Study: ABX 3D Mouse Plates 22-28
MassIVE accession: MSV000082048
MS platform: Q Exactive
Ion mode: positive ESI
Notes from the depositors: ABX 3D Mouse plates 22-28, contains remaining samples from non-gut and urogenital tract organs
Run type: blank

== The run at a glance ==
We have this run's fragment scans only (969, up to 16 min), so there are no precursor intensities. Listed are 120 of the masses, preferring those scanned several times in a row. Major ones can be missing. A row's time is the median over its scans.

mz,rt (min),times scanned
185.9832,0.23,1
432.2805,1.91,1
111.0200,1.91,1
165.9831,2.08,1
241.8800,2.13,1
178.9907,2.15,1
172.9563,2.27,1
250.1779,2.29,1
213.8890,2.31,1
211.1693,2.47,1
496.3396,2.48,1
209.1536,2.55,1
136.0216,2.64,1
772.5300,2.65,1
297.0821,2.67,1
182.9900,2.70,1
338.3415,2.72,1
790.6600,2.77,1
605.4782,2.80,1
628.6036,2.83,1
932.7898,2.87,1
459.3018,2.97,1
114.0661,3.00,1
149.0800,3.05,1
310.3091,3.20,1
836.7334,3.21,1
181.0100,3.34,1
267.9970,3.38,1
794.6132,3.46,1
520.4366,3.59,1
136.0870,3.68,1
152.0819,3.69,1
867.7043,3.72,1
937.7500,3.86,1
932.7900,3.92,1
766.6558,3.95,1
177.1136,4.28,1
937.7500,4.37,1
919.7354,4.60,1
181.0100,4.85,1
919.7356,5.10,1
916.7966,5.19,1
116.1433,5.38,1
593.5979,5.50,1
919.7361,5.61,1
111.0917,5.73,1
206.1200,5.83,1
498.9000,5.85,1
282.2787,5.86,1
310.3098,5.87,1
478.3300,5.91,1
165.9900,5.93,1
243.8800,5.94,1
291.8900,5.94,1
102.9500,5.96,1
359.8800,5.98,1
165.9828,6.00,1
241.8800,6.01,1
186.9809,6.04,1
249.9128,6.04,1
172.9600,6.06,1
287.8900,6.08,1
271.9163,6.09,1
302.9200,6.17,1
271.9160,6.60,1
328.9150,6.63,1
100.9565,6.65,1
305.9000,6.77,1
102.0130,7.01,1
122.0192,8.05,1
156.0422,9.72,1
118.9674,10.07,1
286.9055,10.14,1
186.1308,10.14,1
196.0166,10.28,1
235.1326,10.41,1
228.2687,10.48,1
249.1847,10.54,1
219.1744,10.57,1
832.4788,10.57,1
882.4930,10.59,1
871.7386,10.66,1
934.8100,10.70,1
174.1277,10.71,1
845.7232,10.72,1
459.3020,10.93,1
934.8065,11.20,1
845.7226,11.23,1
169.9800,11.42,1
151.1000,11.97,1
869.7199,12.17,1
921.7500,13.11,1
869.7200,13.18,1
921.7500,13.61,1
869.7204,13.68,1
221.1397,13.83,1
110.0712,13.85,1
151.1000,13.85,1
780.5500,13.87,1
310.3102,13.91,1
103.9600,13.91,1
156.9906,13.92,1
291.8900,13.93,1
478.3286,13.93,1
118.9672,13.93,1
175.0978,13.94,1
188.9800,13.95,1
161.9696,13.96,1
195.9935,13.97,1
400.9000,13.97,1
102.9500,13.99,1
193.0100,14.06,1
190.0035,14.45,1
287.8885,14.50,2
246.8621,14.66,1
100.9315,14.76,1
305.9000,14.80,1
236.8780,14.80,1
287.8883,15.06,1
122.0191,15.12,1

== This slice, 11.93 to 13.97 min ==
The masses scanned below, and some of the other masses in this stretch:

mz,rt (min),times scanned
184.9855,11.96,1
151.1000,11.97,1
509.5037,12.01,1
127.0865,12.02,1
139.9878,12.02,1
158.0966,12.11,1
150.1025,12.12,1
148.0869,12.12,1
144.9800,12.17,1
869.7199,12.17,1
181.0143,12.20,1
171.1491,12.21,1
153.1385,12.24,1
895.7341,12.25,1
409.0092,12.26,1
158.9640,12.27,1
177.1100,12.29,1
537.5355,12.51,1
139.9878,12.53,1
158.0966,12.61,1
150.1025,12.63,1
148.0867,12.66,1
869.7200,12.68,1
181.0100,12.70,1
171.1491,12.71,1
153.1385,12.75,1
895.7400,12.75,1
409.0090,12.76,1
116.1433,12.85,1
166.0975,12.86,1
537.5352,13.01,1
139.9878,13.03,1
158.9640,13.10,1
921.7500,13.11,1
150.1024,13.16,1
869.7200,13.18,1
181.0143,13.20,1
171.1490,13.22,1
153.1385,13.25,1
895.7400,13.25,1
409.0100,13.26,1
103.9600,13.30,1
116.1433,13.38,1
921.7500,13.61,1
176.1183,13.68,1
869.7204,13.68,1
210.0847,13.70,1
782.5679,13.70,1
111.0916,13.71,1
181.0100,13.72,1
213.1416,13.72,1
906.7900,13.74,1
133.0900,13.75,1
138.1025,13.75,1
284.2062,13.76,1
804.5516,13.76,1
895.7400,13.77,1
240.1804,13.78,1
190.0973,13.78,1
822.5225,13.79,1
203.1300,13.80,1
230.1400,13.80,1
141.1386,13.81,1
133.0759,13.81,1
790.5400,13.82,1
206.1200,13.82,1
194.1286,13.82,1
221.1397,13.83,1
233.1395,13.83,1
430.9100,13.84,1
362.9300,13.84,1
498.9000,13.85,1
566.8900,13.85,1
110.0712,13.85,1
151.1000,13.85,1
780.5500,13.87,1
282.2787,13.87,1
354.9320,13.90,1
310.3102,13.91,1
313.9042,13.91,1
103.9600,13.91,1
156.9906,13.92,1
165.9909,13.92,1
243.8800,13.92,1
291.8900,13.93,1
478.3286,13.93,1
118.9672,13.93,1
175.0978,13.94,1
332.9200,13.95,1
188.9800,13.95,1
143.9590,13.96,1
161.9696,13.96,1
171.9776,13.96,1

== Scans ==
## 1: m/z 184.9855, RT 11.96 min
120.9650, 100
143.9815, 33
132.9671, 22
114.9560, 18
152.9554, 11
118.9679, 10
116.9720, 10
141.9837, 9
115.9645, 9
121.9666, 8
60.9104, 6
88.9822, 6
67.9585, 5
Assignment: Reads as inorganic or metal-containing ion.

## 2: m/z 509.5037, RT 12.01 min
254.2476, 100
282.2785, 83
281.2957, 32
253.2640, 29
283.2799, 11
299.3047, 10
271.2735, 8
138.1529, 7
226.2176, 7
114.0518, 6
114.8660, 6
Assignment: Tentatively N-[2-(tetradecanoylamino)ethyl]hexadecanamide, CCCCCCCCCCCCCCCC(=O)NCCNC(=O)CCCCCCCCCCCCC or a related isomer (C32H64N2O2, [M+H]+). Class: Fatty Acyls.
Fragment ions:
299.3047 = C18H39N2O+
282.2785 = C18H36NO+
281.2957 = C18H37N2+
271.2735 = C16H35N2O+
254.2476 = C16H32NO+
253.2640 = C16H33N2+
226.2176 = C14H28NO+
Possible structures for C32H64N2O2 [M+H]+ (probability):
N-[2-(tetradecanoylamino)ethyl]hexadecanamide, CCCCCCCCCCCCCCCC(=O)NCCNC(=O)CCCCCCCCCCCCC 0.31
none of these 0.69

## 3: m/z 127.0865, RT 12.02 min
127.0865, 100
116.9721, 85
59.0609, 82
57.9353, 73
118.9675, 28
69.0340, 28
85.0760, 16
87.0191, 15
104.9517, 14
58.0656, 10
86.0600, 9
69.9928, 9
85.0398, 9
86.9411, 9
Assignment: Ion C6H11N2O+, likely [M+H]+ of C6H10N2O; structure open.

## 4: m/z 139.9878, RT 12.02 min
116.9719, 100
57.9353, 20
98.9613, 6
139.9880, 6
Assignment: Reads as inorganic or metal-containing ion.

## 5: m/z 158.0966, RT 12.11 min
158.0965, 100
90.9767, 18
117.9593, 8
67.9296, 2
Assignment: Reads as inorganic or metal-containing ion. A better scan would help confirm this.

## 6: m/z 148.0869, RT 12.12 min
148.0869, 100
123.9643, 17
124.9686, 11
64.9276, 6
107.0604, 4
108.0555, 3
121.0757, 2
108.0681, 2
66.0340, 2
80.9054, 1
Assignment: Best ion formula, uncertain: C8H10N3+.

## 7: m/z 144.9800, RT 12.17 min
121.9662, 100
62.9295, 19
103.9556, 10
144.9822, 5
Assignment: Reads as inorganic or metal-containing ion. A better scan would help confirm this.

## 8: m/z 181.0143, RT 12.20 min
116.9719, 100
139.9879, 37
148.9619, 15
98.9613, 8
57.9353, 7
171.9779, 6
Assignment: Reads as inorganic or metal-containing ion.

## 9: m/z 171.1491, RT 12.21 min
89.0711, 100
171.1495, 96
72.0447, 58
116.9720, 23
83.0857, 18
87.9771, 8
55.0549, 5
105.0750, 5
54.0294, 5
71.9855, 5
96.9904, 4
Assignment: Ion C9H19N2O+, likely [M+H]+ of C9H18N2O; structure open.
Fragment ions:
171.1495 = precursor
89.0711 = C3H9N2O+ (loss of C6H10)
83.0857 = C6H11+ (loss of C3H8N2O)
72.0447 = C3H6NO+ (loss of C6H13N)
55.0549 = C4H7+
Possible structures for C9H18N2O [M+H]+ (probability):
3-Cyclohexyl-1,1-dimethylurea, CN(C)C(=O)NC1CCCCC1 0.15
none of these 0.85

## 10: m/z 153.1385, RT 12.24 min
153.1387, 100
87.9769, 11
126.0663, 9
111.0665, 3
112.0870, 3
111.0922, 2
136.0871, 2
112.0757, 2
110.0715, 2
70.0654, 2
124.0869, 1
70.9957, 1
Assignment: Best ion formula, uncertain: C9H17N2+. A better scan would help confirm this.

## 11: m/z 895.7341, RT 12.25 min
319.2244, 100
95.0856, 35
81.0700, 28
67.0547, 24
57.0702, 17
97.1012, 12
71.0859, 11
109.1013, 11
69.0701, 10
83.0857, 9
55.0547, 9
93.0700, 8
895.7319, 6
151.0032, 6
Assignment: Best ion formula, uncertain: C55H100NaO7+.
Fragment ions:
895.7319 = precursor
319.2244 = C18H32NaO3+
109.1013 = C8H13+
97.1012 = C7H13+
95.0856 = C7H11+
93.0700 = C7H9+
83.0857 = C6H11+
81.0700 = C6H9+
71.0859 = C5H11+
69.0701 = C5H9+
67.0547 = C5H7+
57.0702 = C4H9+
55.0547 = C4H7+

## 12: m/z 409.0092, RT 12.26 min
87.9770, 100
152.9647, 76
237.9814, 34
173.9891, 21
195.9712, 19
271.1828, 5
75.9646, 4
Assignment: Reads as inorganic or metal-containing ion.

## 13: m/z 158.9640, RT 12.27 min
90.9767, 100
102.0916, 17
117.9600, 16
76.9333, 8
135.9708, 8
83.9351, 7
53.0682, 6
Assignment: Reads as salt cluster ion.

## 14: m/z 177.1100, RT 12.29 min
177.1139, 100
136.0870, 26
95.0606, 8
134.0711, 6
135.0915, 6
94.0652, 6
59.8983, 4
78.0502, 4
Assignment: By mass alone: 95.0606 C5H7N2+, 94.0652 C6H8N+.

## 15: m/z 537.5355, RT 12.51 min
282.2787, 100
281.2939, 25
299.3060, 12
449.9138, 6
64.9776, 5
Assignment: Tentatively N-[2-(hexadecanoylamino)ethyl]hexadecanamide, CCCCCCCCCCCCCCCC(=O)NCCNC(=O)CCCCCCCCCCCCCCC or a related isomer (C34H68N2O2, [M+H]+).
Fragment ions:
299.3060 = C18H39N2O+
282.2787 = C18H36NO+
281.2939 = C18H37N2+
Possible structures for C34H68N2O2 [M+H]+ (probability):
N-[2-(hexadecanoylamino)ethyl]hexadecanamide, CCCCCCCCCCCCCCCC(=O)NCCNC(=O)CCCCCCCCCCCCCCC 0.46
2-hexyl-N-[2-(2-hexyldecanoylamino)ethyl]decanamide, CCCCCCCCC(CCCCCC)C(=O)NCCNC(=O)C(CCCCCC)CCCCCCCC 0.04
none of these 0.50

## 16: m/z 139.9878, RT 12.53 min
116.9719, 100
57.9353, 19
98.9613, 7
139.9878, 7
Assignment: Reads as inorganic or metal-containing ion. A better scan would help confirm this.

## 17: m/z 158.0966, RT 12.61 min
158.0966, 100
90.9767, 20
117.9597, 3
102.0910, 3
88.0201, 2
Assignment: Reads as inorganic or metal-containing ion. A better scan would help confirm this.

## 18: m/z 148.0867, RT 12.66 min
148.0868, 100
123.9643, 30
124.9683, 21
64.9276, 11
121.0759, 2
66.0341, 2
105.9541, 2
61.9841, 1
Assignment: Best ion formula, uncertain: C8H10N3+. A better scan would help confirm this.

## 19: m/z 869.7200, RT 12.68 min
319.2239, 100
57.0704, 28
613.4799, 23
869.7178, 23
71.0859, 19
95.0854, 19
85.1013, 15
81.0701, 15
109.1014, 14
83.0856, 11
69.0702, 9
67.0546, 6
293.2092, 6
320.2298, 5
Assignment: Best ion formula, uncertain: C53H98NaO7+.
Fragment ions:
869.7178 = precursor
613.4799 = C37H66NaO5+
319.2239 = C18H32NaO3+
293.2092 = C16H30NaO3+
109.1014 = C8H13+
95.0854 = C7H11+
85.1013 = C6H13+
83.0856 = C6H11+
81.0701 = C6H9+
71.0859 = C5H11+
69.0702 = C5H9+
67.0546 = C5H7+
57.0704 = C4H9+

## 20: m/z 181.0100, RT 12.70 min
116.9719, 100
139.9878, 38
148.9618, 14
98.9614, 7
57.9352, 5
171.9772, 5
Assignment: Reads as inorganic or metal-containing ion.

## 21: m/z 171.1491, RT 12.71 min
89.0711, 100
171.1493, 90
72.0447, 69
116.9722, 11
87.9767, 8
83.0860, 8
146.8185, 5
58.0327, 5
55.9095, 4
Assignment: Ion C9H19N2O+, likely [M+H]+ of C9H18N2O; structure open.
Fragment ions:
171.1493 = precursor
89.0711 = C3H9N2O+ (loss of C6H10)
83.0860 = C6H11+ (loss of C3H8N2O)
72.0447 = C3H6NO+ (loss of C6H13N)
Possible structures for C9H18N2O [M+H]+ (probability):
3-Cyclohexyl-1,1-dimethylurea, CN(C)C(=O)NC1CCCCC1 0.15
none of these 0.85

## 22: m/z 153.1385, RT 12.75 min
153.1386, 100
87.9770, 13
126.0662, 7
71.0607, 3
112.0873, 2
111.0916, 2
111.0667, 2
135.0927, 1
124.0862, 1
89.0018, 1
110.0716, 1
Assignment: Composition C9H17N2+; not identified further. A better scan would help confirm this.

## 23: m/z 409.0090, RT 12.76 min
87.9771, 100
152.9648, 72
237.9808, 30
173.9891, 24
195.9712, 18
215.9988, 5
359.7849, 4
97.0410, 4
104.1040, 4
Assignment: Reads as inorganic or metal-containing ion.

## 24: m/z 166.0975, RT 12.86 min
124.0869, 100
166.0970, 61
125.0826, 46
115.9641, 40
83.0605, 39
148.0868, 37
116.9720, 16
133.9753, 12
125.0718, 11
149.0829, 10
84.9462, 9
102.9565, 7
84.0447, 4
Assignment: Ion C8H12N3O+, likely [M+H]+ of C8H11N3O; structure open.
Fragment ions:
166.0970 = precursor
148.0868 = C8H10N3+ (loss of H2O)
125.0718 = C6H9N2O+ (loss of C2H3N)
124.0869 = C6H10N3+ (loss of C2H2O)
84.0447 = C4H6NO+ (loss of C4H6N2)
83.0605 = C4H7N2+ (loss of C4H5NO)
Possible structures for C8H11N3O [M+H]+ (probability):
N-(2,5-dimethylpyrimidin-4-yl)acetamide, CC(=O)Nc1nc(C)ncc1C (in silico) 0.09
CC(=O)Nc1cnc(C)nc1C (in silico) 0.04
CC(=O)Nc1nc(C)cnc1C (in silico) 0.04
none of these 0.83

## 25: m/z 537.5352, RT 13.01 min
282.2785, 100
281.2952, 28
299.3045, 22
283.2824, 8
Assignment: Tentatively N-[2-(hexadecanoylamino)ethyl]hexadecanamide, CCCCCCCCCCCCCCCC(=O)NCCNC(=O)CCCCCCCCCCCCCCC or a related isomer (C34H68N2O2, [M+H]+).
Fragment ions:
299.3045 = C18H39N2O+
282.2785 = C18H36NO+
281.2952 = C18H37N2+
Possible structures for C34H68N2O2 [M+H]+ (probability):
N-[2-(hexadecanoylamino)ethyl]hexadecanamide, CCCCCCCCCCCCCCCC(=O)NCCNC(=O)CCCCCCCCCCCCCCC 0.42
none of these 0.58

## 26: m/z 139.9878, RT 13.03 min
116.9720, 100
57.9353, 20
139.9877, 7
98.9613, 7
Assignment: Reads as inorganic or metal-containing ion. A better scan would help confirm this.

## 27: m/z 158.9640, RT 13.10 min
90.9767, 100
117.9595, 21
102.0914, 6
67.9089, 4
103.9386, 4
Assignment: Reads as salt cluster ion.

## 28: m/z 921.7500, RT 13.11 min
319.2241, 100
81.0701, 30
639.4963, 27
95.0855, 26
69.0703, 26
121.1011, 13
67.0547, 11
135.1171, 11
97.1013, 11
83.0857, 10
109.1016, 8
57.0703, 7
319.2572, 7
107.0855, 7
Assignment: Best ion formula, uncertain: C57H102NaO7+.
Fragment ions:
319.2241 = C18H32NaO3+
135.1171 = C10H15+
121.1011 = C9H13+
109.1016 = C8H13+
107.0855 = C8H11+
97.1013 = C7H13+
95.0855 = C7H11+
83.0857 = C6H11+
81.0701 = C6H9+
69.0703 = C5H9+
67.0547 = C5H7+
57.0703 = C4H9+

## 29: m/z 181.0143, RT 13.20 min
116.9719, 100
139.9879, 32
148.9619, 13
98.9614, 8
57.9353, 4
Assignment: Reads as inorganic or metal-containing ion.

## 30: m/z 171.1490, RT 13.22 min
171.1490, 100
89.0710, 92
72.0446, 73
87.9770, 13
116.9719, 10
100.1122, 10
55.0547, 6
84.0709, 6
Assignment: Ion C9H19N2O+, likely [M+H]+ of C9H18N2O; structure open.
Fragment ions:
171.1490 = precursor
100.1122 = C6H14N+ (loss of C3H5NO)
89.0710 = C3H9N2O+ (loss of C6H10)
72.0446 = C3H6NO+ (loss of C6H13N)
55.0547 = C4H7+
Possible structures for C9H18N2O [M+H]+ (probability):
3-Cyclohexyl-1,1-dimethylurea, CN(C)C(=O)NC1CCCCC1 0.15
none of these 0.85

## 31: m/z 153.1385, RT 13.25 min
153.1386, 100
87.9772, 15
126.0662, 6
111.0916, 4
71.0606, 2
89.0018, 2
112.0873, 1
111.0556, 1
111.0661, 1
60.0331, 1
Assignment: Composition C9H17N2+; not identified further. This ion alone may not settle the call.

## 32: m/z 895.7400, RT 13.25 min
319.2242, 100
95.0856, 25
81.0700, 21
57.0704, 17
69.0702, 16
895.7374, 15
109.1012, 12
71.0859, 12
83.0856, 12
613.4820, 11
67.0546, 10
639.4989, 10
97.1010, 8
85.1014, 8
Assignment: Best ion formula, uncertain: C55H100NaO7+.
Fragment ions:
895.7374 = precursor
639.4989 = C39H68NaO5+
319.2242 = C18H32NaO3+
109.1012 = C8H13+
97.1010 = C7H13+
95.0856 = C7H11+
85.1014 = C6H13+
83.0856 = C6H11+
81.0700 = C6H9+
71.0859 = C5H11+
69.0702 = C5H9+
67.0546 = C5H7+
57.0704 = C4H9+

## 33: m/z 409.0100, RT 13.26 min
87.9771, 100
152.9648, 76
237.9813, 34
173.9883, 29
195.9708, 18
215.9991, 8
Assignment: Reads as inorganic or metal-containing ion.

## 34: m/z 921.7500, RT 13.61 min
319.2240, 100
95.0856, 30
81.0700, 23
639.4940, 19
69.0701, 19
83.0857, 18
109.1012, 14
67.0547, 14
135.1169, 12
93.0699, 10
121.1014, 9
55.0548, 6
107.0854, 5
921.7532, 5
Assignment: Best ion formula, uncertain: C57H102NaO7+.
Fragment ions:
921.7532 = precursor
639.4940 = C39H68NaO5+
319.2240 = C18H32NaO3+
135.1169 = C10H15+
121.1014 = C9H13+
109.1012 = C8H13+
107.0854 = C8H11+
95.0856 = C7H11+
93.0699 = C7H9+
83.0857 = C6H11+
81.0700 = C6H9+
69.0701 = C5H9+
67.0547 = C5H7+
55.0548 = C4H7+

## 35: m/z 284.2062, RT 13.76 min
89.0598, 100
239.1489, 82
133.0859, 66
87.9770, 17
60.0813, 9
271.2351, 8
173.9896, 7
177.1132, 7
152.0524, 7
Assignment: Ion C12H30NO6+, likely [M+NH4]+ of C12H26O6; structure open.
Fragment ions:
239.1489 = C10H23O6+ (loss of C2H7N)
133.0859 = C6H13O3+
89.0598 = C4H9O2+
Possible structures for C12H26O6 [M+NH4]+ (probability):
3,6,9,12,15-Pentaoxaheptadecan-1-ol, CCOCCOCCOCCOCCOCCO 0.33
none of these 0.67

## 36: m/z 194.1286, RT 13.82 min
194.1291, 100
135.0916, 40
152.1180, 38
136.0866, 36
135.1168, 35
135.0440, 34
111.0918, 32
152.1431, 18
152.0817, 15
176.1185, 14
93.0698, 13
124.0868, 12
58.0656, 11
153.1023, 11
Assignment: Ion C10H16N3O+, likely [M+H]+ of C10H15N3O; structure open.
Fragment ions:
194.1291 = precursor
176.1185 = C10H14N3+ (loss of H2O)
153.1023 = C8H13N2O+ (loss of C2H3N)
152.1180 = C8H14N3+ (loss of C2H2O)
152.0817 = C7H10N3O+ (loss of C3H6)
136.0866 = C7H10N3+ (loss of C3H6O)
135.0916 = C8H11N2+ (loss of C2H5NO)
124.0868 = C6H10N3+ (loss of C4H6O)
111.0918 = C6H11N2+ (loss of C4H5NO)
93.0698 = C7H9+
58.0656 = C3H8N+

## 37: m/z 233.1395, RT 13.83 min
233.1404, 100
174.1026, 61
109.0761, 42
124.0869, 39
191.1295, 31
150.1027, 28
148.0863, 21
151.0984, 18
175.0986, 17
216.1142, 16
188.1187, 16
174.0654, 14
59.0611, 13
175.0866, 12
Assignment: Best ion formula, uncertain: C12H17N4O+.
Fragment ions:
233.1404 = precursor
216.1142 = C12H14N3O+ (loss of NH3)
191.1295 = C10H15N4+ (loss of C2H2O)
188.1187 = C11H14N3+ (loss of CH3NO)
175.0986 = C9H11N4+ (loss of C3H6O)
175.0866 = C10H11N2O+ (loss of C2H6N2)
174.1026 = C10H12N3+ (loss of C2H5NO)
174.0654 = C9H8N3O+ (loss of C3H9N)
151.0984 = C7H11N4+ (loss of C5H6O)
150.1027 = C8H12N3+ (loss of C4H5NO)
148.0863 = C8H10N3+ (loss of C4H7NO)
124.0869 = C6H10N3+
109.0761 = C6H9N2+
59.0611 = C2H7N2+

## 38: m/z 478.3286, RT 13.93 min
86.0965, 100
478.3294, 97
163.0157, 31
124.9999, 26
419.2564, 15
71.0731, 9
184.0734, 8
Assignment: Lipid LPC 16:0 (C24H50NO7P, [M+H-H2O]+); chains and positions are not fixed.
Fragment ions:
478.3294 = precursor
419.2564 = C21H40O6P+ (loss of C3H9N)
184.0734 = C5H15NO4P+
163.0157 = C5H8O4P+
124.9999 = C2H6O4P+
86.0965 = C5H12N+

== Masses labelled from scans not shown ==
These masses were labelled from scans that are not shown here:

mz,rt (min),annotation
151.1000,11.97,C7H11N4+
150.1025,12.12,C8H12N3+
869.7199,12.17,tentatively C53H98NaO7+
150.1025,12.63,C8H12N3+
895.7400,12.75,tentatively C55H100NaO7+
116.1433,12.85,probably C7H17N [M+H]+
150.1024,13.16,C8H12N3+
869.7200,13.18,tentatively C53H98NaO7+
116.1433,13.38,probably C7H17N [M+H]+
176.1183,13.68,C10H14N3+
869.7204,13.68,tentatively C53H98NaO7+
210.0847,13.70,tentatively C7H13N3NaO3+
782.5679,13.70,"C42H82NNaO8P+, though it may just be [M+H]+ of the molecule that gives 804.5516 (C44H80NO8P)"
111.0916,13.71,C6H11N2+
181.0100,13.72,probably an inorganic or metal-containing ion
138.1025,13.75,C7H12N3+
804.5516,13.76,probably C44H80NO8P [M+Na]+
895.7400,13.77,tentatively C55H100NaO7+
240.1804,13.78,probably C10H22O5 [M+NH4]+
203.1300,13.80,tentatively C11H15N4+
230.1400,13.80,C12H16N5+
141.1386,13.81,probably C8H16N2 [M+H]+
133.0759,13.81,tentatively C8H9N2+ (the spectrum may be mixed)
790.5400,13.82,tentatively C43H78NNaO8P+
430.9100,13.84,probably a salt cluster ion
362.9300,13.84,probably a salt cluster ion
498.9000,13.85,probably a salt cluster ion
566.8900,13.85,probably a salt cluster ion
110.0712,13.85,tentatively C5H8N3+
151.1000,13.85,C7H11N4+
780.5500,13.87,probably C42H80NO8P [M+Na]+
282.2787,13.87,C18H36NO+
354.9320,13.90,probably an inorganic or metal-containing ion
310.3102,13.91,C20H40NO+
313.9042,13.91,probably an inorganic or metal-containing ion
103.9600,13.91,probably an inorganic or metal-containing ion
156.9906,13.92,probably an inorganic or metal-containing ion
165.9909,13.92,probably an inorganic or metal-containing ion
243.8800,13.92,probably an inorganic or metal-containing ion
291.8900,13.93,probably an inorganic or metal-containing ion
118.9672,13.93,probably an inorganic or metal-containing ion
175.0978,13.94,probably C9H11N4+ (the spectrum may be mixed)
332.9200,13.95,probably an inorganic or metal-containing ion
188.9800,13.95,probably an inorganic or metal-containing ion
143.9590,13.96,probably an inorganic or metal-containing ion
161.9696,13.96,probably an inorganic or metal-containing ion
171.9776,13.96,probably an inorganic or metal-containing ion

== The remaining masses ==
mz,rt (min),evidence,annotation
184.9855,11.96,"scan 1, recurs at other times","probably an inorganic or metal-containing ion (perhaps background, or a peak's tail)"
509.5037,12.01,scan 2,"tentatively N-[2-(tetradecanoylamino)ethyl]hexadecanamide or an isomer, C32H64N2O2 [M+H]+, usually a lab contaminant"
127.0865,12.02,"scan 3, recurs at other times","probably C6H10N2O [M+H]+ (perhaps background, or a peak's tail)"
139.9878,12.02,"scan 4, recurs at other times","probably an inorganic or metal-containing ion (perhaps background, or a peak's tail)"
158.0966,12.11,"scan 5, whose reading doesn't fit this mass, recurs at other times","unknown (perhaps background, or a peak's tail)"
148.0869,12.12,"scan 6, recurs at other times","tentatively C8H10N3+ (perhaps background, or a peak's tail)"
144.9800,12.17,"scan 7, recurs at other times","probably an inorganic or metal-containing ion (perhaps background, or a peak's tail)"
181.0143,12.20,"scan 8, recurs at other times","probably an inorganic or metal-containing ion (perhaps background, or a peak's tail)"
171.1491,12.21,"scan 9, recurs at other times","probably C9H18N2O [M+H]+ (perhaps background, or a peak's tail)"
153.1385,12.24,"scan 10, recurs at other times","tentatively C9H17N2+ (perhaps background, or a peak's tail)"
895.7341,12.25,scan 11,tentatively C55H100NaO7+
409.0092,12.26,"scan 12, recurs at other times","probably an inorganic or metal-containing ion (perhaps background, or a peak's tail)"
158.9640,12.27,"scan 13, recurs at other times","probably a salt cluster ion (perhaps background, or a peak's tail)"
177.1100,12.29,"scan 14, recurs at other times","unknown (perhaps background, or a peak's tail)"
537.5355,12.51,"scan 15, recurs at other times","tentatively N-[2-(hexadecanoylamino)ethyl]hexadecanamide or an isomer, C34H68N2O2 [M+H]+, usually a lab contaminant (perhaps background, or a peak's tail)"
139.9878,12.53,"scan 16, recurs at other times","probably an inorganic or metal-containing ion (perhaps background, or a peak's tail)"
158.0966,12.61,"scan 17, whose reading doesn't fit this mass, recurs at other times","unknown (perhaps background, or a peak's tail)"
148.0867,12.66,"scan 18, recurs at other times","tentatively C8H10N3+ (perhaps background, or a peak's tail)"
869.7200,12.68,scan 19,tentatively C53H98NaO7+
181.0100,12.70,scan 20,probably an inorganic or metal-containing ion
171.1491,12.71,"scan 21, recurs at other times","probably C9H18N2O [M+H]+ (perhaps background, or a peak's tail)"
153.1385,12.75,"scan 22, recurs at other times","probably C9H17N2+ (perhaps background, or a peak's tail)"
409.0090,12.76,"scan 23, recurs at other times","probably an inorganic or metal-containing ion (perhaps background, or a peak's tail)"
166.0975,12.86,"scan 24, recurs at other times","probably C8H11N3O [M+H]+ (perhaps background, or a peak's tail)"
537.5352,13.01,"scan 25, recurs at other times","tentatively N-[2-(hexadecanoylamino)ethyl]hexadecanamide or an isomer, C34H68N2O2 [M+H]+, usually a lab contaminant (perhaps background, or a peak's tail)"
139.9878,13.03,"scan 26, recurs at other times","probably an inorganic or metal-containing ion (perhaps background, or a peak's tail)"
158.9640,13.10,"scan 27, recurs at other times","probably a salt cluster ion (perhaps background, or a peak's tail)"
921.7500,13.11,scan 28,tentatively C57H102NaO7+
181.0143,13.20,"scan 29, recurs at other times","probably an inorganic or metal-containing ion (perhaps background, or a peak's tail)"
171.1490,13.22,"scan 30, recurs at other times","probably C9H18N2O [M+H]+ (perhaps background, or a peak's tail)"
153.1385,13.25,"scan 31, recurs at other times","probably C9H17N2+ (perhaps background, or a peak's tail)"
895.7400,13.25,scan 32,tentatively C55H100NaO7+
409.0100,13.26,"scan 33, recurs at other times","probably an inorganic or metal-containing ion (perhaps background, or a peak's tail)"
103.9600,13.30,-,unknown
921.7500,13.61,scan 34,tentatively C57H102NaO7+
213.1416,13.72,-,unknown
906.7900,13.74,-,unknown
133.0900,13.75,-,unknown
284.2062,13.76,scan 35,probably C12H26O6 [M+NH4]+
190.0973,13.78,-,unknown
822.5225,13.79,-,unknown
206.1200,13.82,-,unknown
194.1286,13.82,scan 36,probably C10H15N3O [M+H]+
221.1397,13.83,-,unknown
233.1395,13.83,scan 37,tentatively C12H17N4O+
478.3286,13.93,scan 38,"LPC 16:0, C24H50NO7P [M+H-H2O]+"